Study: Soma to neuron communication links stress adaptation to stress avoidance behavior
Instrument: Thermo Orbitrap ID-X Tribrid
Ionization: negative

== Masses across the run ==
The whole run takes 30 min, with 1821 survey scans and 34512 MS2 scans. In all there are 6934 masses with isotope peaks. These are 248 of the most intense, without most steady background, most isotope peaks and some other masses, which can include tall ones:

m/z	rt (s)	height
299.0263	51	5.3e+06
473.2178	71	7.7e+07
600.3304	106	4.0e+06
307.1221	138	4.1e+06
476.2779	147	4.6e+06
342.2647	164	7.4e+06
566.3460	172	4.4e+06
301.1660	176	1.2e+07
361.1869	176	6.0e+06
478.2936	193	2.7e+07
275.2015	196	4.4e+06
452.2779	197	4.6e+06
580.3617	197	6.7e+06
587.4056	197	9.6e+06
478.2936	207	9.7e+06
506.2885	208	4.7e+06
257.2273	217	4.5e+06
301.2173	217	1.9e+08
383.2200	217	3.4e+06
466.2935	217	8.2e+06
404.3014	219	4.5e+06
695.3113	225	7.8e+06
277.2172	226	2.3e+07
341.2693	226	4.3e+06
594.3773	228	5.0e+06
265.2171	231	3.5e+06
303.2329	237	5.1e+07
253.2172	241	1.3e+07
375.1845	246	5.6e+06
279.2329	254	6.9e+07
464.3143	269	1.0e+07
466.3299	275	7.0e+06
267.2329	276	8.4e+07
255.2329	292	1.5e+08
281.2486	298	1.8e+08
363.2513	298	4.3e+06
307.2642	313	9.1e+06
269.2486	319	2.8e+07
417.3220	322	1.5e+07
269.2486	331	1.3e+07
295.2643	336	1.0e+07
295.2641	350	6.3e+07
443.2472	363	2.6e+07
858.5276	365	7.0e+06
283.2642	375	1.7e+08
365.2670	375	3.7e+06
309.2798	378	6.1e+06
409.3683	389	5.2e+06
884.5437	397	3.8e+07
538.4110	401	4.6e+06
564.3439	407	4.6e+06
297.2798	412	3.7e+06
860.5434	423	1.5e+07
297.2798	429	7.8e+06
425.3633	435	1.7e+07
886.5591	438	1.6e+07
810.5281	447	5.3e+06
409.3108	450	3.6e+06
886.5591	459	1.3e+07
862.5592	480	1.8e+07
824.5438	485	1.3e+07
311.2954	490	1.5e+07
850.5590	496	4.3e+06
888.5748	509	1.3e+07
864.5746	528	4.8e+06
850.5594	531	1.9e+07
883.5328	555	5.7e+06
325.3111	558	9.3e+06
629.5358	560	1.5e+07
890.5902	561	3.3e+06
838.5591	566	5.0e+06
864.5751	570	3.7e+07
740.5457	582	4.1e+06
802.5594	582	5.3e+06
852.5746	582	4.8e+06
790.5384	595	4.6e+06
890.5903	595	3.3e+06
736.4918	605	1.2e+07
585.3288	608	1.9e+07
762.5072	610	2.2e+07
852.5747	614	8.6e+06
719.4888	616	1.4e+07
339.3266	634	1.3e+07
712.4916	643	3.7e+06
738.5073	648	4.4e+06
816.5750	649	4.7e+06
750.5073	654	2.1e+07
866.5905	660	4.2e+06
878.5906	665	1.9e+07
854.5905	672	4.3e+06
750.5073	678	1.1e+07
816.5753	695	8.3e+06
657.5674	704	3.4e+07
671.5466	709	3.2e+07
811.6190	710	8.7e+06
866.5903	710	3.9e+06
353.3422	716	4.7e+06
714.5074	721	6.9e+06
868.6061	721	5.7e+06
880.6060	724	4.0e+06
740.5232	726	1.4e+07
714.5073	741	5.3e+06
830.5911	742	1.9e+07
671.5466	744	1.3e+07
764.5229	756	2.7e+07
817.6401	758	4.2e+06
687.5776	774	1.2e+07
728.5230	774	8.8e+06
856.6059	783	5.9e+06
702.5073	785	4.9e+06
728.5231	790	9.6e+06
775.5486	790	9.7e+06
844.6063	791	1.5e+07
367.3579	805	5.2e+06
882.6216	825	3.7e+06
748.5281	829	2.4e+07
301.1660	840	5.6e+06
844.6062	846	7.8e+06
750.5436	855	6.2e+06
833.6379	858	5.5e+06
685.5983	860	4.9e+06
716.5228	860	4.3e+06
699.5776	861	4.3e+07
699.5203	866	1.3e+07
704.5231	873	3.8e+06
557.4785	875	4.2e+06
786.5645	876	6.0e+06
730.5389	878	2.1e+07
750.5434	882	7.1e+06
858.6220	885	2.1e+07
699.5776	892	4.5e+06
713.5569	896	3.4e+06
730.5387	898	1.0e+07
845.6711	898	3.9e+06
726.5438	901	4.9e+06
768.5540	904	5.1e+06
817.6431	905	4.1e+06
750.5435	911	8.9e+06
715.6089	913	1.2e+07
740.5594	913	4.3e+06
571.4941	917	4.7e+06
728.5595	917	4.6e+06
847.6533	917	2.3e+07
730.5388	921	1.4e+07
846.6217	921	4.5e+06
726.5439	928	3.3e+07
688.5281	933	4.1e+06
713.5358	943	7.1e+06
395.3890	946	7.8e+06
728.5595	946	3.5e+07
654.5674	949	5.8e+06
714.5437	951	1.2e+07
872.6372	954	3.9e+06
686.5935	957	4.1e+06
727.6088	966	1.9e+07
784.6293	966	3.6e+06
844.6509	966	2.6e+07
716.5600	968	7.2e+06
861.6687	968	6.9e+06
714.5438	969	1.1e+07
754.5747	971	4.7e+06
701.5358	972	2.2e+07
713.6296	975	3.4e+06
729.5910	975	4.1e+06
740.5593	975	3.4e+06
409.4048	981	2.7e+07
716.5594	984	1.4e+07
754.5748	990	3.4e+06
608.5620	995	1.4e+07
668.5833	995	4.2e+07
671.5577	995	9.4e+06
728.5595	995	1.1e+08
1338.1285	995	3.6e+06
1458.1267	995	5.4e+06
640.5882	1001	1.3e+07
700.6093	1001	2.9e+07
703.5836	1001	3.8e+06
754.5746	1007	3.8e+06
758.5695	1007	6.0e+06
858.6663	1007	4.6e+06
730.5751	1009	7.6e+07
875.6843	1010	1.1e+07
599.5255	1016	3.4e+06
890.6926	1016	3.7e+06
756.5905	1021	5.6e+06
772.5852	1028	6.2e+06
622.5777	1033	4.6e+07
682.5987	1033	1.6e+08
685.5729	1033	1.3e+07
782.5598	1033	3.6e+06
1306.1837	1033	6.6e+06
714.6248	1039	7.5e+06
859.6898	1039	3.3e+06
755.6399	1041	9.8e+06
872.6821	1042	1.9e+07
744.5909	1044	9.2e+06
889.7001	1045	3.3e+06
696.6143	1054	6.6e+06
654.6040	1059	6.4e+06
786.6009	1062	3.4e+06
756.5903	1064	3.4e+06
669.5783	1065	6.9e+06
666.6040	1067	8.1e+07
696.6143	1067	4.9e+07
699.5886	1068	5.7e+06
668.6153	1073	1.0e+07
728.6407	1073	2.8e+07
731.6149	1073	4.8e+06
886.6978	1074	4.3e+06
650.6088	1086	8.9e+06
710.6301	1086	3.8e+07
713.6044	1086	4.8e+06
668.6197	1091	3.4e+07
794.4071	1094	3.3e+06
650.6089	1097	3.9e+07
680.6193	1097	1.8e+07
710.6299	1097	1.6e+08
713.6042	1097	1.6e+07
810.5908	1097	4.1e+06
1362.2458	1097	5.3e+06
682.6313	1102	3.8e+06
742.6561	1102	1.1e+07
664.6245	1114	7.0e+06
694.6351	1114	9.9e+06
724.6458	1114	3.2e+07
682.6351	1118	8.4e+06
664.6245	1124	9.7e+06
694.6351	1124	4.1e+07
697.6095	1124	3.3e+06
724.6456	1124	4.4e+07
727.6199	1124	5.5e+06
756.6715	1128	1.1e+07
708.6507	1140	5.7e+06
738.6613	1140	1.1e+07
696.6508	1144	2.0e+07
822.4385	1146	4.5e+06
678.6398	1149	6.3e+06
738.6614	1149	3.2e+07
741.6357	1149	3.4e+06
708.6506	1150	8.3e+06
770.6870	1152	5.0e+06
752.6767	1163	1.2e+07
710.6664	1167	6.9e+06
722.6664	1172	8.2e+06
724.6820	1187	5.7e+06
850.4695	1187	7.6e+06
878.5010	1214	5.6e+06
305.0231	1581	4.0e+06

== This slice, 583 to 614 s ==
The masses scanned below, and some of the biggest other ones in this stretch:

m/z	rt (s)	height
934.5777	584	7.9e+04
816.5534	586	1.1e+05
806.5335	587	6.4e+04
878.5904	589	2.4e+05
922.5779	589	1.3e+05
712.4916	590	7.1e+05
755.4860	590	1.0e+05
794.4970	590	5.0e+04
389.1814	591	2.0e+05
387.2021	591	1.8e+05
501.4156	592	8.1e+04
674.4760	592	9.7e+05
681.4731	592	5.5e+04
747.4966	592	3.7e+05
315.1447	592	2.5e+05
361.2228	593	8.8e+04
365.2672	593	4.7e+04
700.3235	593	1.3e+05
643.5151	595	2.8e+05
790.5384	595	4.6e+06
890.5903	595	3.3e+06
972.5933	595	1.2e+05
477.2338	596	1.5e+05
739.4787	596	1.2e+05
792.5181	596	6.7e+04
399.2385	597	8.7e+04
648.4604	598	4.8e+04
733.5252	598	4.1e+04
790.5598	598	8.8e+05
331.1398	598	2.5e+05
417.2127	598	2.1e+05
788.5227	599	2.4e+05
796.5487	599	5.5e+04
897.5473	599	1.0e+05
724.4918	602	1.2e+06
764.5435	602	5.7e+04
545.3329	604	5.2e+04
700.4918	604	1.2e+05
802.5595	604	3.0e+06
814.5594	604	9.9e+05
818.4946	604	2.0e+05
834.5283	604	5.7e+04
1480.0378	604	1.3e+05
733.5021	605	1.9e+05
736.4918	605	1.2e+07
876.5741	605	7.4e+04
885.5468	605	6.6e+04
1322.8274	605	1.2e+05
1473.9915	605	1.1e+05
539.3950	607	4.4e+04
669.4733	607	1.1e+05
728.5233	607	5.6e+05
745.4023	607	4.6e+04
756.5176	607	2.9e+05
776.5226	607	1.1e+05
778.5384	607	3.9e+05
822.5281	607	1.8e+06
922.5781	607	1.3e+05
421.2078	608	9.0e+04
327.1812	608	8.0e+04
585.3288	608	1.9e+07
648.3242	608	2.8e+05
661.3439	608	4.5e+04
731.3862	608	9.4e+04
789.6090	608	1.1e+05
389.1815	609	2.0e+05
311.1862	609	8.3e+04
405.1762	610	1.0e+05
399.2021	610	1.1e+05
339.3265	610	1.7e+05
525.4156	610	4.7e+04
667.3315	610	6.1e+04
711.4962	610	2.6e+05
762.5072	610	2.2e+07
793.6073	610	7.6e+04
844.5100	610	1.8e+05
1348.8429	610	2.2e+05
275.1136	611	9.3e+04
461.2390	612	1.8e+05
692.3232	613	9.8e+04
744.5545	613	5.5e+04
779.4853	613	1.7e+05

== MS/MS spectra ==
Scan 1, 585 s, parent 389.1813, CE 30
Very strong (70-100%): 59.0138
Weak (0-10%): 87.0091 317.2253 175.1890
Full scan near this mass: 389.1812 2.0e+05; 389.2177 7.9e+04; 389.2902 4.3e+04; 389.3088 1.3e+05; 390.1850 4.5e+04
Assigned ions: 87.0091 C3H3O3-, 59.0138 C2H3O2-. Composition C18H29O9-; not identified further. Estimated probability 0.97.

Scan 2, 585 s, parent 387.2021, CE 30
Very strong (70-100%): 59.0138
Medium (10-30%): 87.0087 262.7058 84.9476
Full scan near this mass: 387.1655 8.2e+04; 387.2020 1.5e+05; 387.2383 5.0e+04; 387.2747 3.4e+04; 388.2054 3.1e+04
Assigned ions: 87.0087 C3H3O3-, 59.0138 C2H3O2-. Composition C19H31O8-; not identified further. Estimated probability 0.98.

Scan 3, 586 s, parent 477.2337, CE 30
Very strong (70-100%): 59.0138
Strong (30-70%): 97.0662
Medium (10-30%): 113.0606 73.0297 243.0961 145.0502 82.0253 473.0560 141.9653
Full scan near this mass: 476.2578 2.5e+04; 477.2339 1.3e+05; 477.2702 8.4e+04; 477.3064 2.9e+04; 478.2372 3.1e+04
Peaks explained: 97.0662 C6H9O-, 59.0138 C2H3O2-. Composition C22H37O11-; not identified further. Estimated probability 0.96.

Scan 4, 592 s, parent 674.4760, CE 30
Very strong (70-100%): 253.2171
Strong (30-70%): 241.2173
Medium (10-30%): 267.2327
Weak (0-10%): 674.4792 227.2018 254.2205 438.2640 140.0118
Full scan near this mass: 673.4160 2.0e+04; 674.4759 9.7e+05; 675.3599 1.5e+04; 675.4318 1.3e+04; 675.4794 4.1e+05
Assigned product ions: 267.2327 C17H31O2-, 253.2171 C16H29O2-, 241.2173 C15H29O2-, 227.2018 C14H27O2-. PE 15:0_16:1, C36H70NO8P, [M-H]-; phosphatidylethanolamine by its class-specific fragments.

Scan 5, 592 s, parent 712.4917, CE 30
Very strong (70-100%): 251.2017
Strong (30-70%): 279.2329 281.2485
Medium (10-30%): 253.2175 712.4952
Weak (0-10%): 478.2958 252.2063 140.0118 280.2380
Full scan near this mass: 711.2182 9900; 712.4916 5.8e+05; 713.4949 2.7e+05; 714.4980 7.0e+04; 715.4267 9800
Assigned product ions: 281.2485 C18H33O2-, 279.2329 C18H31O2-, 253.2175 C16H29O2-, 251.2017 C16H27O2-, 140.0118 C2H7NO4P-. PE 34:3, C39H72NO8P, [M-H]-; phosphatidylethanolamine by its class-specific fragments.

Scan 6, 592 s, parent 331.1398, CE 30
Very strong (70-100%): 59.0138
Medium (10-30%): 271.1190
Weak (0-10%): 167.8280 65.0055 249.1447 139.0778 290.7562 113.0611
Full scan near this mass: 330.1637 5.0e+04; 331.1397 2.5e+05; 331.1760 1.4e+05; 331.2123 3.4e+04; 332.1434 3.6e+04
Peaks explained: 271.1190 C13H19O6-, 113.0611 C6H9O2-, 59.0138 C2H3O2-. Composition C15H23O8-; not identified further. Estimated probability 0.99.

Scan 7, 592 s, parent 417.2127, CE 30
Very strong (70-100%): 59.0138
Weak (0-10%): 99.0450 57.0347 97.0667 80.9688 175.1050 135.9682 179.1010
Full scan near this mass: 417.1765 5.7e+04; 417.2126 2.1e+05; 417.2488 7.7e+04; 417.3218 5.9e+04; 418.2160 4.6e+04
Peaks explained: 99.0450 C5H7O2-, 59.0138 C2H3O2-, 57.0347 C3H5O-. Composition C20H33O9-; not identified further. Estimated probability 0.97.

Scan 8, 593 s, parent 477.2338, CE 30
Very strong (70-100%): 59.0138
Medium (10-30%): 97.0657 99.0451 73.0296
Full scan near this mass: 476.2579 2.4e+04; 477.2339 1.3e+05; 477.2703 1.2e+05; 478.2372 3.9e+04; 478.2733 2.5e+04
Assigned ions: 97.0657 C6H9O-, 59.0138 C2H3O2-. Composition C22H37O11-; not identified further. Estimated probability 0.96.

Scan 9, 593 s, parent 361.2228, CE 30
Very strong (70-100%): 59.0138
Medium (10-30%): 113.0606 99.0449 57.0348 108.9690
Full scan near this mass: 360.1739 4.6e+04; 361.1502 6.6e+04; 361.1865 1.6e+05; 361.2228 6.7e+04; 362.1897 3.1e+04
Fragments: 113.0606 C6H9O2-, 99.0449 C5H7O2-, 59.0138 C2H3O2-. Composition C18H33O7-; not identified further. Estimated probability 0.99.

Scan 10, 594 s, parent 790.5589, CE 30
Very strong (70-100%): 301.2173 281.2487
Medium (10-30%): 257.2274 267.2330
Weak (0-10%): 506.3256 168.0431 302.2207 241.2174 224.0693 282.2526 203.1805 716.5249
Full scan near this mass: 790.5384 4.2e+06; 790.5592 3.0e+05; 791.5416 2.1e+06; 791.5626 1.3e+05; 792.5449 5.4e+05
Assigned product ions: 301.2173 C20H29O2-, 281.2487 C18H33O2-. Composition C42H81NO10P-; not identified further. Estimated probability 0.98. Likely class: Glycerophospholipids.

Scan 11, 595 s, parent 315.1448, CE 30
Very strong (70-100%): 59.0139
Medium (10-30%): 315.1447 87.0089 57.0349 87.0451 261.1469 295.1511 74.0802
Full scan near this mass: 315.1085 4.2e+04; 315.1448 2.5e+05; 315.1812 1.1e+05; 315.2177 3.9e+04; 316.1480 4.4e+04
Assigned product ions: 87.0451 C4H7O2-, 87.0089 C3H3O3-, 59.0139 C2H3O2-, 57.0349 C3H5O-. Composition C15H23O7-; not identified further. Estimated probability 0.95.

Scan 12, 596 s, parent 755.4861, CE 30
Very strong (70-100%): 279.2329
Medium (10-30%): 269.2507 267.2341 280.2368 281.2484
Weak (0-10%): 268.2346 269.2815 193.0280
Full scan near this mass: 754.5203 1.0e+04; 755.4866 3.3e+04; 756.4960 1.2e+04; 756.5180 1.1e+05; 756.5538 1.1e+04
Assigned ions: 281.2484 C18H33O2-, 279.2329 C18H31O2-, 193.0280 C6H10O5P-. Tentative composition C41H72O10P-.

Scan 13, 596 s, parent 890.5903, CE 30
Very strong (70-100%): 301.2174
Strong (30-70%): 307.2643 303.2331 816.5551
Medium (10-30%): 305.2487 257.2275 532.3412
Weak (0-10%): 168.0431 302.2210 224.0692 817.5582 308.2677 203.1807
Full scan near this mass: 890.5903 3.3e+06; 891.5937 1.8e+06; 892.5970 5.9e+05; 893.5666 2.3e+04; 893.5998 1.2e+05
Assigned product ions: 307.2643 C20H35O2-, 301.2174 C20H29O2-. Level 3: PC 40:7 | C48H82NO8P | [M+CH3COO]-.

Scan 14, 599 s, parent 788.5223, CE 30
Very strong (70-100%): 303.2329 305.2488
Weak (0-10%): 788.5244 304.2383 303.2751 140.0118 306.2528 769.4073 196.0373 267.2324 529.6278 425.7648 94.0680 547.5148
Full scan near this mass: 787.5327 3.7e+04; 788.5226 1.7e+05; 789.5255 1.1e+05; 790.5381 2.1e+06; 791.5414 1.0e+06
Assigned product ions: 305.2488 C20H33O2-, 303.2329 C20H31O2-, 140.0118 C2H7NO4P-. Fragments are those of a phosphatidylethanolamine. Mass fits PE 20:3_20:4, C45H76NO8P, as [M-H]-.

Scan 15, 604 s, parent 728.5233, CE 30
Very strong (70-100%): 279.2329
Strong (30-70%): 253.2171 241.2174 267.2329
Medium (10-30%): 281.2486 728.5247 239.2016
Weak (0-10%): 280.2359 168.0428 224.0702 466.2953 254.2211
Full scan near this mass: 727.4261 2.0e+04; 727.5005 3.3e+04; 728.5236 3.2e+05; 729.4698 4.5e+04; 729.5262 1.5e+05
Assigned product ions: 281.2486 C18H33O2-, 279.2329 C18H31O2-, 267.2329 C17H31O2-, 253.2171 C16H29O2-, 241.2174 C15H29O2-, 239.2016 C15H27O2-. Composition C40H75NO8P-; not identified further. Estimated probability 1.00. Likely class: Glycerophospholipids.

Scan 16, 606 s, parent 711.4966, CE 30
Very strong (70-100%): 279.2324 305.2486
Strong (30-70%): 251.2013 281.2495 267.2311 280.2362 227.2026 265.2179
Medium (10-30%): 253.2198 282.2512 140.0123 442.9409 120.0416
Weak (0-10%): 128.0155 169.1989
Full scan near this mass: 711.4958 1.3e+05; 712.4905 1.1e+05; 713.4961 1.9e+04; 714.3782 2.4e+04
Fragments: 305.2486 C20H33O2-, 279.2324 C18H31O2-, 251.2013 C16H27O2-. Ion C40H72O8P-, likely [M-H]- of C40H73O8P; structure open. Estimated probability 0.94. Likely class: Glycerophospholipids.

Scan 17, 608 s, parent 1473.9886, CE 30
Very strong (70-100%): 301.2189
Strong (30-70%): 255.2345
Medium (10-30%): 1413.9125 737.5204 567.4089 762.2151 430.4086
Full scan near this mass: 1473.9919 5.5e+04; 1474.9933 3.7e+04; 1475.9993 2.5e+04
Tentative composition C82H143N2O16P2-. Another ion of the same compound would help confirm this.

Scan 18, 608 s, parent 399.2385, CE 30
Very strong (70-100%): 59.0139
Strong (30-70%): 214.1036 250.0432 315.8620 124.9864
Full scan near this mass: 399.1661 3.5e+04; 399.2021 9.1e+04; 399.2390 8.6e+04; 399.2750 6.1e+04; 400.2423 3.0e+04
Tentative composition C21H35O7-. Some main peaks are unassigned, so the spectrum may be mixed. The spectrum may be mixed.

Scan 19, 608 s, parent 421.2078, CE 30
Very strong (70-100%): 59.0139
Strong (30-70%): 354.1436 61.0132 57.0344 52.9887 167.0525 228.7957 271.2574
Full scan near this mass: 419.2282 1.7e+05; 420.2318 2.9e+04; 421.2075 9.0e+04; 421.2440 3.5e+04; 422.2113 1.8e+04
Tentative composition C19H33O10-. A better scan would help confirm this. Some main peaks are unassigned, so the spectrum may be mixed.

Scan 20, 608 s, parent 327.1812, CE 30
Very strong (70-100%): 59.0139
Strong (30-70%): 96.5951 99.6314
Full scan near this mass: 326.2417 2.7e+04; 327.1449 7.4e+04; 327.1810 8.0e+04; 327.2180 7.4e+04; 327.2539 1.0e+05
Composition C17H27O6-; not identified further. A better scan would help confirm this. The spectrum may be mixed.

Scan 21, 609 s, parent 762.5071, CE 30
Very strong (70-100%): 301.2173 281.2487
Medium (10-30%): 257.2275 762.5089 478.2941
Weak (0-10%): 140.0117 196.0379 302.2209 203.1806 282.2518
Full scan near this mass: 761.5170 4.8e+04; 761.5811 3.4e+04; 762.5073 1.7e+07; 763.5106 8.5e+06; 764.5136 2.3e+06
Assigned product ions: 478.2941 C23H45NO7P-, 301.2173 C20H29O2-, 281.2487 C18H33O2-, 257.2275 C19H29-, 196.0379 C5H11NO5P-, 140.0117 C2H7NO4P-. phosphatidylethanolamine; PE 18:1_20:5; C43H74NO8P; [M-H]-.

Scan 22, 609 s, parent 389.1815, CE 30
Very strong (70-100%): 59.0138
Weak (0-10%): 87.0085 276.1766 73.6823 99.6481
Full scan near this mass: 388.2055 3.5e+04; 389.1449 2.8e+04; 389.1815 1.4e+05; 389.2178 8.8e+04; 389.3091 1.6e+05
Assigned ions: 87.0085 C3H3O3-, 59.0138 C2H3O2-. Tentative composition C18H29O9-. Estimated probability 0.81. The spectrum may be mixed.

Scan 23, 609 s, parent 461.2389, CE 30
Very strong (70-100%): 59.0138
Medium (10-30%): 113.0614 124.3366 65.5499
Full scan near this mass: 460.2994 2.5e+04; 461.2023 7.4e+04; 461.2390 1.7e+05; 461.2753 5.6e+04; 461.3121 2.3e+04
Assigned ions: 113.0614 C6H9O2-, 59.0138 C2H3O2-. Composition C22H37O10-; not identified further. Estimated probability 0.93.

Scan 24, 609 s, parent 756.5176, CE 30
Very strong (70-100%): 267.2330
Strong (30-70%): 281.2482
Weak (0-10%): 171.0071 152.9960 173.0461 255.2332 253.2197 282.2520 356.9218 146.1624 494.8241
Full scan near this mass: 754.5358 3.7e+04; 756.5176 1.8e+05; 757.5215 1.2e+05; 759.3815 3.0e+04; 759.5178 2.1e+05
Tentative composition C41H75NO9P-. A better scan would help confirm this. Estimated probability 0.71.

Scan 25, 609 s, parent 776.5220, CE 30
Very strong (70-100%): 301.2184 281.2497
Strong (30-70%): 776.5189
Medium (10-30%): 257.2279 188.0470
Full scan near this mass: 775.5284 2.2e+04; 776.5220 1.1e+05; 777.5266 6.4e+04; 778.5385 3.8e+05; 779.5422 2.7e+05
Ion C44H75NO8P-, likely [M-H]- of C44H76NO8P; structure open. Estimated probability 0.92.
Chance of each structure for C44H76NO8P [M-H]-:
20% CCC=CCC=CCC=CCC=CCC=CCCCC(=O)OC(COC(=O)CCCCCCCCCC=CCCCCCC)COP(=O)(O)OCCNC
8% CCC=CCC=CCC=CCC=CCC=CCCCC(=O)OCC(COP(=O)(O)OCCNC)OC(=O)CCCCCCCC=CCCCCCCCC
72% something else

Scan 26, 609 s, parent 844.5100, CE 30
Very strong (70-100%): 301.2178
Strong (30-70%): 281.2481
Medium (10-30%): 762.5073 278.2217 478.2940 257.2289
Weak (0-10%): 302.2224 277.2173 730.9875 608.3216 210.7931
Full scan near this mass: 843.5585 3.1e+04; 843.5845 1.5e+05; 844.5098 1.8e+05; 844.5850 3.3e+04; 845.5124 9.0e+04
Appears at about the same time as scan 21, and the two masses fit one molecule, C43H74NO8P, as [M-H]- there and [M-H+CH3COONa]- here. The ion is then C45H76NNaO10P-.

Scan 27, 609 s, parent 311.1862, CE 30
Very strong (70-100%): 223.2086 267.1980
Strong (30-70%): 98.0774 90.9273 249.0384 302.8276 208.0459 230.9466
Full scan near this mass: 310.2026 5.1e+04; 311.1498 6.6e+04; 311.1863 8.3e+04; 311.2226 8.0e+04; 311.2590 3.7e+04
Tentative composition C17H27O5-. The spectrum may be mixed.

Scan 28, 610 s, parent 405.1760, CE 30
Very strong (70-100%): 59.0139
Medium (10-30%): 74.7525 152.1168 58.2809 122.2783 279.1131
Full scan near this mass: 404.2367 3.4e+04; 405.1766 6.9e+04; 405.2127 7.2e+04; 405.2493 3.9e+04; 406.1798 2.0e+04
Tentative composition C18H29O10-. Some main peaks are unassigned, so the spectrum may be mixed. The spectrum may be mixed.

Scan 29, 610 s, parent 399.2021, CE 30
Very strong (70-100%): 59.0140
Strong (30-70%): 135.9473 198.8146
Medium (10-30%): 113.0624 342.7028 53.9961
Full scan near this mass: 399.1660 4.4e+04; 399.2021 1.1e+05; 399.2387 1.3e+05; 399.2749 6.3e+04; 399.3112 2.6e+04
Tentative composition C20H31O8-. Some main peaks are unassigned, so the spectrum may be mixed. The spectrum may be mixed.

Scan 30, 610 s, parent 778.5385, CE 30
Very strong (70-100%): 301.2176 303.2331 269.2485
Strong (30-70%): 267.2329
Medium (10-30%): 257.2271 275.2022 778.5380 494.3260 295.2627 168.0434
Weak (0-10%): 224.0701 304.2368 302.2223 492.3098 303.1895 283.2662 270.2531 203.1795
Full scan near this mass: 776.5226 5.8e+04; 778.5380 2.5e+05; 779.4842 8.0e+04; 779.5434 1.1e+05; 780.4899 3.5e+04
Fragment formulas: 303.2331 C20H31O2-, 301.2176 C20H29O2-, 269.2485 C17H33O2-, 267.2329 C17H31O2-. Ion C44H77NO8P-, likely [M-H]- of C44H78NO8P; structure open. Estimated probability 0.99.

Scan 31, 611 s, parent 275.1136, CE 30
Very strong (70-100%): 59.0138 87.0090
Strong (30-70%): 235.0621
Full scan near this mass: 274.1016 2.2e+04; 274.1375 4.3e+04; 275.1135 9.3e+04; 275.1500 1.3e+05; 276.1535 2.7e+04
Tentative composition C12H19O7-. Estimated probability 0.54. The spectrum may be mixed.

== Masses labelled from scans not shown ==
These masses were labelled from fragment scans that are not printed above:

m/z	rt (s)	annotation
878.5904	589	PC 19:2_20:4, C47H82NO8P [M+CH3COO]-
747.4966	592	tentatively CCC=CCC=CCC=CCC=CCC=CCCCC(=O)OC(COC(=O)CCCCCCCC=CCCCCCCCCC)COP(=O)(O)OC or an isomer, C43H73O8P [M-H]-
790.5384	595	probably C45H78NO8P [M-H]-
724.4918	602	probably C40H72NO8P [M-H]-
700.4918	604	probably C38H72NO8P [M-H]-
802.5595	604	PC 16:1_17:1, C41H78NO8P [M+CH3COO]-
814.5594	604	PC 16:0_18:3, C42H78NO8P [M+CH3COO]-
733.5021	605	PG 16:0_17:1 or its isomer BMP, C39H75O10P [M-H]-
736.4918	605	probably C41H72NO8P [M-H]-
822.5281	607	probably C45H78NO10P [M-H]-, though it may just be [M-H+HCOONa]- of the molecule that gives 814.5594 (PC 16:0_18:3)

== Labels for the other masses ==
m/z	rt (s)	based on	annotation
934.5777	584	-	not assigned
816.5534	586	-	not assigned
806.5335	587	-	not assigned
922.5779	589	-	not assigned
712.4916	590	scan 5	PE 34:3, C39H72NO8P [M-H]-
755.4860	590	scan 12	tentatively C41H72O10P-
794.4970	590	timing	probably [M-H+CH3COONa]- of the molecule that gives 712.4916 (PE 34:3)
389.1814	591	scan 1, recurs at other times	C18H29O9- (perhaps background, or a peak's tail)
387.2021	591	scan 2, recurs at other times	C19H31O8- (perhaps background, or a peak's tail)
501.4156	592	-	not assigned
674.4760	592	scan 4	PE 15:0_16:1, C36H70NO8P [M-H]-
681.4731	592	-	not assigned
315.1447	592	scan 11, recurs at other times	C15H23O7- (perhaps background, or a peak's tail)
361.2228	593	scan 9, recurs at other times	C18H33O7- (perhaps background, or a peak's tail)
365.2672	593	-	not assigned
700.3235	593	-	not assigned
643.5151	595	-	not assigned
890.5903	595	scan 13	PC 40:7, C48H82NO8P [M+CH3COO]-
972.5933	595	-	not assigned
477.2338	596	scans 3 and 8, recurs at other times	C22H37O11- (perhaps background, or a peak's tail)
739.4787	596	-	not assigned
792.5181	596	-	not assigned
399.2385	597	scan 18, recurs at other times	tentatively C21H35O7- (the spectrum may be mixed) (perhaps background, or a peak's tail)
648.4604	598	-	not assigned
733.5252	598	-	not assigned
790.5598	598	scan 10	C42H81NO10P-
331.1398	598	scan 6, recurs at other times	C15H23O8- (perhaps background, or a peak's tail)
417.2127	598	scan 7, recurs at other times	C20H33O9- (perhaps background, or a peak's tail)
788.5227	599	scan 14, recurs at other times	PE 20:3_20:4, C45H76NO8P [M-H]- (perhaps background, or a peak's tail)
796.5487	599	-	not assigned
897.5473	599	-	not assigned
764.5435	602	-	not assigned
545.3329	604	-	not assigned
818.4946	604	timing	probably [M-H+CH3COONa]- of the molecule that gives 736.4918 (C41H72NO8P)
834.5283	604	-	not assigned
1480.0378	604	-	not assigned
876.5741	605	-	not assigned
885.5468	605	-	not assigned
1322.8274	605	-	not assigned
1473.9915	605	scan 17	tentatively C82H143N2O16P2-
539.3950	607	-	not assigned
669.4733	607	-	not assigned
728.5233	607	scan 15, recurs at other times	C40H75NO8P- (perhaps background, or a peak's tail)
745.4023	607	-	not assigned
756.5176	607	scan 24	tentatively C41H75NO9P-
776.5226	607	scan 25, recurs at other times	probably C44H76NO8P [M-H]- (perhaps background, or a peak's tail)
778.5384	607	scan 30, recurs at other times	probably C44H78NO8P [M-H]- (perhaps background, or a peak's tail)
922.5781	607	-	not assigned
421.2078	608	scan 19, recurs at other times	tentatively C19H33O10- (the spectrum may be mixed) (perhaps background, or a peak's tail)
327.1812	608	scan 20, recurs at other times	probably C17H27O6- (the spectrum may be mixed) (perhaps background, or a peak's tail)
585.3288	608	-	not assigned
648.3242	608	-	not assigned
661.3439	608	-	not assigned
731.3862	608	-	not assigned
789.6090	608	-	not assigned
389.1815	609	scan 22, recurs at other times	tentatively C18H29O9- (the spectrum may be mixed) (perhaps background, or a peak's tail)
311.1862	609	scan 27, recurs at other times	tentatively C17H27O5- (the spectrum may be mixed) (perhaps background, or a peak's tail)
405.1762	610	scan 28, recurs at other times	tentatively C18H29O10- (the spectrum may be mixed) (perhaps background, or a peak's tail)
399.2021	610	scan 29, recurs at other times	tentatively C20H31O8- (the spectrum may be mixed) (perhaps background, or a peak's tail)
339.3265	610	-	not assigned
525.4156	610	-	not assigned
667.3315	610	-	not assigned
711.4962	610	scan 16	probably C40H73O8P [M-H]-
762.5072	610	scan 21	PE 18:1_20:5, C43H74NO8P [M-H]-
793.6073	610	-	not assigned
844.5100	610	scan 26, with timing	probably [M-H+CH3COONa]- of the molecule that gives 762.5072 (PE 18:1_20:5)
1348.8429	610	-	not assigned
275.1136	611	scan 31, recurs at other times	tentatively C12H19O7- (the spectrum may be mixed) (perhaps background, or a peak's tail)
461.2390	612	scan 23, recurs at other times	C22H37O10- (perhaps background, or a peak's tail)
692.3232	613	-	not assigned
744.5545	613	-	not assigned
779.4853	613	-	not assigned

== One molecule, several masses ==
- At 590 s, 2 masses probably come from one molecule, PE 34:3 (C39H72NO8P): 712.4916 [M-H]- and 794.4970 [M-H+CH3COONa]-.
- At 605 s, 2 masses probably come from one molecule, C41H72NO8P: 736.4918 [M-H]- and 818.4946 [M-H+CH3COONa]-.
- At 610 s, 2 masses probably come from one molecule, PE 18:1_20:5 (C43H74NO8P): 762.5072 [M-H]- and 844.5100 [M-H+CH3COONa]-.